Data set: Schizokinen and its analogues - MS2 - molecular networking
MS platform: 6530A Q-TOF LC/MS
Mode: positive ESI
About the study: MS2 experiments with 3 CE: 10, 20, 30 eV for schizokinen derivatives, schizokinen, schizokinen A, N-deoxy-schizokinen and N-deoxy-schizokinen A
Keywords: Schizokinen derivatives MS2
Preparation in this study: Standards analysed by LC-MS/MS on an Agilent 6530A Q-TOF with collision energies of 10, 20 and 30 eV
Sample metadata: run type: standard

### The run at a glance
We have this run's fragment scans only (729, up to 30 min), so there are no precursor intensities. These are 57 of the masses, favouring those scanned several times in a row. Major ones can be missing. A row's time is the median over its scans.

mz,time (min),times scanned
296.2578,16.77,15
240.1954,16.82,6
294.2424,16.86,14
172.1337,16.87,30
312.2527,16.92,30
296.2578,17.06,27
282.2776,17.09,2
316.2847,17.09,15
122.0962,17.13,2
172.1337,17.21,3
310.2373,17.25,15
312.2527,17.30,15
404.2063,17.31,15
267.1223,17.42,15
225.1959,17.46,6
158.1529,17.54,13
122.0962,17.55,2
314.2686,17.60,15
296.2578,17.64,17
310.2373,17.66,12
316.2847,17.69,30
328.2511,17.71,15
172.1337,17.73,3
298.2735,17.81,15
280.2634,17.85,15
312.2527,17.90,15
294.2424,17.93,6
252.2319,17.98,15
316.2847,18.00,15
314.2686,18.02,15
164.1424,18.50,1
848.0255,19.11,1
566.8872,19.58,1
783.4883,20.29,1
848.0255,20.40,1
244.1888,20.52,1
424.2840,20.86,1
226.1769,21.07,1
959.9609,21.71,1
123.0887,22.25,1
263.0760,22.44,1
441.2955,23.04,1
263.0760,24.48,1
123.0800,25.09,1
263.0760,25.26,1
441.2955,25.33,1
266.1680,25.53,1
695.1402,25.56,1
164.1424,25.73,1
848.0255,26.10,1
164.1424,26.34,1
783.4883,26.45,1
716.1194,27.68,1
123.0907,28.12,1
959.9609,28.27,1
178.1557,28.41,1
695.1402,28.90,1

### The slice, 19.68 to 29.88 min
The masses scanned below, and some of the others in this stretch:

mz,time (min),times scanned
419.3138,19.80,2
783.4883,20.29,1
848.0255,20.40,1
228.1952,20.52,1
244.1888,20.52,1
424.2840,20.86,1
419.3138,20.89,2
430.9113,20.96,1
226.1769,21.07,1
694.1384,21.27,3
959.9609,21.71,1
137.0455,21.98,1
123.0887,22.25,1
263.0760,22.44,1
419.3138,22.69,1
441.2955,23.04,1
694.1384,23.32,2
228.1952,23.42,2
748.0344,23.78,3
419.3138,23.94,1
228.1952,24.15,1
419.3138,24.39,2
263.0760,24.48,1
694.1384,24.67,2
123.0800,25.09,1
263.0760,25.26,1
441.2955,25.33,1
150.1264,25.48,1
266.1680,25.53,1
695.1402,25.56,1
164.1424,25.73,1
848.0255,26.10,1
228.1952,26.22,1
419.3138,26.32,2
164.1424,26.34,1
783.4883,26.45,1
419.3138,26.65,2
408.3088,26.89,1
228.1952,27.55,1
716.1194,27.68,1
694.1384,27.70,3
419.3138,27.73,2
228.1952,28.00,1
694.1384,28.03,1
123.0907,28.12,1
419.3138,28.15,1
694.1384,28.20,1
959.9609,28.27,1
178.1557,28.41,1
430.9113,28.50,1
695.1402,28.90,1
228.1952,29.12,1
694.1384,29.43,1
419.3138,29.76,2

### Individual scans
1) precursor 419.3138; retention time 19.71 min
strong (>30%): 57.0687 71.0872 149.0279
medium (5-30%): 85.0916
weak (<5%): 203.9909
Tentative composition C26H43O4+. This scan alone may not settle the call. Some main peaks are unassigned, so the spectrum may be mixed.

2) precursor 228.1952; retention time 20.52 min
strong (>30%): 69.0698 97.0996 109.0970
Ion formula C13H26NO2+; adduct and structure open.
Annotated peaks:
  69.0698 = C5H9+

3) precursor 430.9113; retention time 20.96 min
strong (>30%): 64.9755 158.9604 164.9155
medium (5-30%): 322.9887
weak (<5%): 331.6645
Reads as salt cluster ion.

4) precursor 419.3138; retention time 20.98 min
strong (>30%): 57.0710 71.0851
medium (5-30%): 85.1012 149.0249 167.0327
Ion C26H43O4+, likely [M+H]+ of C26H42O4; structure open.

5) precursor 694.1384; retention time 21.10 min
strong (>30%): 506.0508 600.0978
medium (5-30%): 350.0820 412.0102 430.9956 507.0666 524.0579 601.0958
Tentative composition C36H31N3O6P3+. This scan alone may not settle the call.

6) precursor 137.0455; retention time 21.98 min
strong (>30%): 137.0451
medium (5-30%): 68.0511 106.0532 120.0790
Tentative composition C5H5N4O+. This scan alone may not settle the call.

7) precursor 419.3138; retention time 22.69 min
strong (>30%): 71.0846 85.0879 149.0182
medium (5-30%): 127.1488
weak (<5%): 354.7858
Ion formula C26H43O4+; adduct and structure open. Some main peaks are unassigned, so the spectrum may be mixed.

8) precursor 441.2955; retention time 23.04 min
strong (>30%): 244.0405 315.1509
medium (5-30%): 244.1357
Tentative composition C26H42NaO4+. This ion alone may not settle the call. Some main peaks are unassigned, so the spectrum may be mixed.

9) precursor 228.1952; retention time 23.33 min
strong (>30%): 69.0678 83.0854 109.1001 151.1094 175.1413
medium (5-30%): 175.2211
Tentative composition C13H26NO2+. Some main peaks are unassigned, so the spectrum may be mixed.

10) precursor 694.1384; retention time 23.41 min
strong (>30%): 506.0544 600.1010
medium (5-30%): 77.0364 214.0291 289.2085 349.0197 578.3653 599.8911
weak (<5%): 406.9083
Tentative composition C36H31N3O6P3+. This scan alone may not settle the call.

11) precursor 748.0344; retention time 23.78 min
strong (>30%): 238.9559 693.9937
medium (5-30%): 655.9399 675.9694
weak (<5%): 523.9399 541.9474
Ion C21H15FN9O21+; neutral C21H14FN9O21, RDBE 19; structure open.
Annotated peaks:
  238.9559 = C4FN2O9+

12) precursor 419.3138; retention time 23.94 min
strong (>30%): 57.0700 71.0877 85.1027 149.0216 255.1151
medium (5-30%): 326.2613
Tentative composition C26H43O4+. This scan alone may not settle the call. Some main peaks are unassigned, so the spectrum may be mixed.

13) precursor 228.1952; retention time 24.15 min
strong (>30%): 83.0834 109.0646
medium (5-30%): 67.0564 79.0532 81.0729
Ion formula C13H26NO2+; adduct and structure open. Some main peaks are unassigned, so the spectrum may be mixed.

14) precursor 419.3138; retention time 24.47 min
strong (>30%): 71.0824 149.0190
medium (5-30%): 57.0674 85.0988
Ion formula C26H43O4+; adduct and structure open. This scan alone may not settle the call. Some main peaks are unassigned, so the spectrum may be mixed.

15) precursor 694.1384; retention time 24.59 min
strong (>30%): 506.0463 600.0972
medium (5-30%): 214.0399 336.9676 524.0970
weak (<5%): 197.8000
Candidate ion formulas, none certain: C33H28NO16+, score 0.69. If right, neutral C33H24O16, [M+NH4]+. Under C33H28NO16+: peaks explained: 600.0972 C27H22NO15+, 524.0970 C29H18NO9+.

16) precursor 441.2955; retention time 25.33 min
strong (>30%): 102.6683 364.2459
Tentative composition C26H42NaO4+. This ion alone may not settle the call.

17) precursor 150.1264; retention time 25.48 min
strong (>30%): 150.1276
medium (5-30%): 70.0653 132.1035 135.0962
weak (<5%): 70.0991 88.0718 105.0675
Losses from the precursor: C2H7N to 105.0675. Low-mass fragments fit 70.0653 C4H8N+.

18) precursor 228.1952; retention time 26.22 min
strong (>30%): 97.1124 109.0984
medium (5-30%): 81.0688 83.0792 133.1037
Ion formula C13H26NO2+; adduct and structure open. Some main peaks are unassigned, so the spectrum may be mixed.

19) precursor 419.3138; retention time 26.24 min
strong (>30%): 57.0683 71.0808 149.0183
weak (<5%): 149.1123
Tentative composition C26H43O4+. Some main peaks are unassigned, so the spectrum may be mixed.

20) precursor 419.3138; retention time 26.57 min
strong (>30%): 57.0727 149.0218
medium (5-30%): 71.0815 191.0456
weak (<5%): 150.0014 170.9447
Ion formula C26H43O4+; adduct and structure open. This scan alone may not settle the call.
Structure candidates for C26H42O4 [M+H]+, most likely first:
  Diisononyl phthalate, CC(C)CCCCCCOC(=O)c1ccccc1C(=O)OCCCCCCC(C)C: 0.26
  not listed: 0.74
Annotated peaks:
  149.0218 = C8H5O3+

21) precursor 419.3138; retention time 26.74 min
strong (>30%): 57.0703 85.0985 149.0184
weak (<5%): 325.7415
Ion C26H43O4+, likely [M+H]+ of C26H42O4; structure open. Some main peaks are unassigned, so the spectrum may be mixed.

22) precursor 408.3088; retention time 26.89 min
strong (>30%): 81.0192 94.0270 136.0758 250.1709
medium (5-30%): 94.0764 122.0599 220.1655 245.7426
Low-mass fragments fit 136.0758 C8H10NO+, 122.0599 C7H8NO+.

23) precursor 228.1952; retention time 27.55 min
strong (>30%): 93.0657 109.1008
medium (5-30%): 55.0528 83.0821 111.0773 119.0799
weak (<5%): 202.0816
Ion formula C13H26NO2+; adduct and structure open.
Annotated peaks:
  109.1008 = C8H13+

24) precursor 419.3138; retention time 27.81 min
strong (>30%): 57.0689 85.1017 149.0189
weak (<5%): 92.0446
Ion C26H43O4+, likely [M+H]+ of C26H42O4; structure open. Likely class: Benzene and substituted derivatives.
Structure candidates for C26H42O4 [M+H]+, most likely first:
  Diisononyl phthalate, CC(C)CCCCCCOC(=O)c1ccccc1C(=O)OCCCCCCC(C)C: 0.26
  Bis(3,5,5-trimethylhexyl) phthalate, CC(CCOC(=O)c1ccccc1C(=O)OCCC(C)CC(C)(C)C)CC(C)(C)C: 0.07
  bis(4,5,5-trimethylhexyl) benzene-1,2-dicarboxylate, CC(CCCOC(=O)c1ccccc1C(=O)OCCCC(C)C(C)(C)C)C(C)(C)C: 0.06
  bis(4,5-dimethylheptyl) benzene-1,2-dicarboxylate, CCC(C)C(C)CCCOC(=O)c1ccccc1C(=O)OCCCC(C)C(C)CC: 0.04
  Dinonyl phthalate, CCCCCCCCCOC(=O)c1ccccc1C(=O)OCCCCCCCCC: 0.04
  not listed: 0.53
Annotated peaks:
  57.0689 = C4H9+
  85.1017 = C6H13+

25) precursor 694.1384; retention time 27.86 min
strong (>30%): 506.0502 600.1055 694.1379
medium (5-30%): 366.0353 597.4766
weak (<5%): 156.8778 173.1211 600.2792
Tentative composition C36H31N3O6P3+. This scan alone may not settle the call.

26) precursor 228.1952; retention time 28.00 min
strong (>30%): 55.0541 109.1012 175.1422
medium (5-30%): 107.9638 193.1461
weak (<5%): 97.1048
Ion formula C13H26NO2+; adduct and structure open.
Annotated peaks:
  55.0541 = C4H7+
  109.1012 = C8H13+

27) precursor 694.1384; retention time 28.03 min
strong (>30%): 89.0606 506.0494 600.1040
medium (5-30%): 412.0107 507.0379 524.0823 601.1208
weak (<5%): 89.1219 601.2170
Tentative composition C36H31N3O6P3+. This scan alone may not settle the call.

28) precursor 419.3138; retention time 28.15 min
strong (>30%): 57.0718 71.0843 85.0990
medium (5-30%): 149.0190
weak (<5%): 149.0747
Ion formula C26H43O4+; adduct and structure open. This scan alone may not settle the call. Some main peaks are unassigned, so the spectrum may be mixed.

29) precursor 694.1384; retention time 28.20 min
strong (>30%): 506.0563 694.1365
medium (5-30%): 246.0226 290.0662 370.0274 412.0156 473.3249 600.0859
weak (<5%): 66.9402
Tentative composition C36H31N3O6P3+. This scan alone may not settle the call.
Structure candidates for C36H30N3O6P3 [M+H]+, most likely first:
  c1ccc(OP2(Oc3ccccc3)=NP(Oc3ccccc3)(Oc3ccccc3)=NP(Oc3ccccc3)(Oc3ccccc3)=N2)cc1: 0.36
  not listed: 0.64

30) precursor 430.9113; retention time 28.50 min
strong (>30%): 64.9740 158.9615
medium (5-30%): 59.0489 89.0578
Reads as salt cluster ion.

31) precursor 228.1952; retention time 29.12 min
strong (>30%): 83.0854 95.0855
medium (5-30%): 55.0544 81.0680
Ion formula C13H26NO2+; adduct and structure open.
Annotated peaks:
  55.0544 = C4H7+
  83.0854 = C6H11+
  95.0855 = C7H11+

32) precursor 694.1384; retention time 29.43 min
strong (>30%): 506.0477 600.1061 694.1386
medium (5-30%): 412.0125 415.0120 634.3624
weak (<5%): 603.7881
Candidate ion formulas, none certain: C33H28NO16+, score 0.63. Under C33H28NO16+: assigned ions: 415.0120 C15H11O14+, 412.0125 C15H10NO13+.

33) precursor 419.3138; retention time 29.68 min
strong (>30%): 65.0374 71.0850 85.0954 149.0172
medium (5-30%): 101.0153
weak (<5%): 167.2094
Ion formula C26H43O4+; adduct and structure open. Some main peaks are unassigned, so the spectrum may be mixed.

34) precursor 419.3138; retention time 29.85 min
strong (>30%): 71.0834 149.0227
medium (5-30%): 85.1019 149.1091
Ion formula C26H43O4+; adduct and structure open. Likely class: Benzene and substituted derivatives. This scan alone may not settle the call.
Structure candidates for C26H42O4 [M+H]+, most likely first:
  Octyl decyl phthalate, CCCCCCCCCCOC(=O)c1ccccc1C(=O)OCCCCCCCC: 0.13
  Dinonyl phthalate, CCCCCCCCCOC(=O)c1ccccc1C(=O)OCCCCCCCCC: 0.07
  Diisononyl phthalate, CC(C)CCCCCCOC(=O)c1ccccc1C(=O)OCCCCCCC(C)C: 0.06
  1-O-heptyl 2-O-undecyl benzene-1,2-dicarboxylate, CCCCCCCCCCCOC(=O)c1ccccc1C(=O)OCCCCCCC: 0.05
  not listed: 0.69
Annotated peaks:
  149.0227 = C8H5O3+

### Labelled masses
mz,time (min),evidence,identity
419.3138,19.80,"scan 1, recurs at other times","tentatively C26H43O4+ (the spectrum may be mixed) (perhaps background, or a peak's tail)"
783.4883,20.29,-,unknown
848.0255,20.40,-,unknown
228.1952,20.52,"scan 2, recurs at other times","C13H26NO2+ (perhaps background, or a peak's tail)"
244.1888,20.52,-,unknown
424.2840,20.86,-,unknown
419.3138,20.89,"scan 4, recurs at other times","probably C26H42O4 [M+H]+ (perhaps background, or a peak's tail)"
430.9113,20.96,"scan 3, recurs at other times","probably a salt cluster ion (perhaps background, or a peak's tail)"
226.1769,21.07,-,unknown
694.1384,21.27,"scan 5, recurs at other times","tentatively C36H31N3O6P3+ (perhaps background, or a peak's tail)"
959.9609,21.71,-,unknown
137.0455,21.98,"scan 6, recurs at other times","tentatively C5H5N4O+ (perhaps background, or a peak's tail)"
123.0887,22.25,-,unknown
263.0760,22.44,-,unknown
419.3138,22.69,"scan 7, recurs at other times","probably C26H43O4+ (the spectrum may be mixed) (perhaps background, or a peak's tail)"
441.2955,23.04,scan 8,tentatively C26H42NaO4+ (the spectrum may be mixed)
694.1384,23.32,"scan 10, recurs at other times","tentatively C36H31N3O6P3+ (perhaps background, or a peak's tail)"
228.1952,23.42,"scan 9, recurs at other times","tentatively C13H26NO2+ (the spectrum may be mixed) (perhaps background, or a peak's tail)"
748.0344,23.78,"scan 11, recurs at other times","C21H15FN9O21+ (perhaps background, or a peak's tail)"
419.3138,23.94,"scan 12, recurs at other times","tentatively C26H43O4+ (the spectrum may be mixed) (perhaps background, or a peak's tail)"
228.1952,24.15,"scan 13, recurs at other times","probably C13H26NO2+ (the spectrum may be mixed) (perhaps background, or a peak's tail)"
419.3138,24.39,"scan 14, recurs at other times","probably C26H43O4+ (the spectrum may be mixed) (perhaps background, or a peak's tail)"
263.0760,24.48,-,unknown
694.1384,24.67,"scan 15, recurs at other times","unknown (perhaps background, or a peak's tail)"
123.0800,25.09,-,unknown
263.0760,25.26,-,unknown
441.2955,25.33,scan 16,tentatively C26H42NaO4+
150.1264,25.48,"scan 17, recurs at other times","unknown (perhaps background, or a peak's tail)"
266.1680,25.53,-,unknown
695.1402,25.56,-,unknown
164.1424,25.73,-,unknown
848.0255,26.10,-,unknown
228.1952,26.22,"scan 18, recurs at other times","probably C13H26NO2+ (the spectrum may be mixed) (perhaps background, or a peak's tail)"
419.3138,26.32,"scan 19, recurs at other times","tentatively C26H43O4+ (the spectrum may be mixed) (perhaps background, or a peak's tail)"
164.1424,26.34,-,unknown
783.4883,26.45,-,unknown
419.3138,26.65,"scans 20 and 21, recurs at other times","probably C26H42O4 [M+H]+ (the spectrum may be mixed) (perhaps background, or a peak's tail)"
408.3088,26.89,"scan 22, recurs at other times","unknown (perhaps background, or a peak's tail)"
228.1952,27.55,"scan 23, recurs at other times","C13H26NO2+ (perhaps background, or a peak's tail)"
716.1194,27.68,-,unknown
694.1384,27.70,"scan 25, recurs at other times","tentatively C36H31N3O6P3+ (perhaps background, or a peak's tail)"
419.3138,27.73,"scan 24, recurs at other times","probably C26H42O4 [M+H]+ (perhaps background, or a peak's tail)"
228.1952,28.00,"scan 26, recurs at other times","C13H26NO2+ (perhaps background, or a peak's tail)"
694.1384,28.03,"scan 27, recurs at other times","tentatively C36H31N3O6P3+ (perhaps background, or a peak's tail)"
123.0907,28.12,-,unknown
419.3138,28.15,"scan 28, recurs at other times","probably C26H43O4+ (the spectrum may be mixed) (perhaps background, or a peak's tail)"
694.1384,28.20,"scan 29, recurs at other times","tentatively C36H31N3O6P3+ (perhaps background, or a peak's tail)"
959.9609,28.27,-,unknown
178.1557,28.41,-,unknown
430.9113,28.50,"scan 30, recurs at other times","probably a salt cluster ion (perhaps background, or a peak's tail)"
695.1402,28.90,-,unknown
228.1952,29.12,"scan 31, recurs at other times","C13H26NO2+ (perhaps background, or a peak's tail)"
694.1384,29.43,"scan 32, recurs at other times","unknown (perhaps background, or a peak's tail)"
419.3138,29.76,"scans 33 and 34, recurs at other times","probably C26H43O4+ (the spectrum may be mixed) (perhaps background, or a peak's tail)"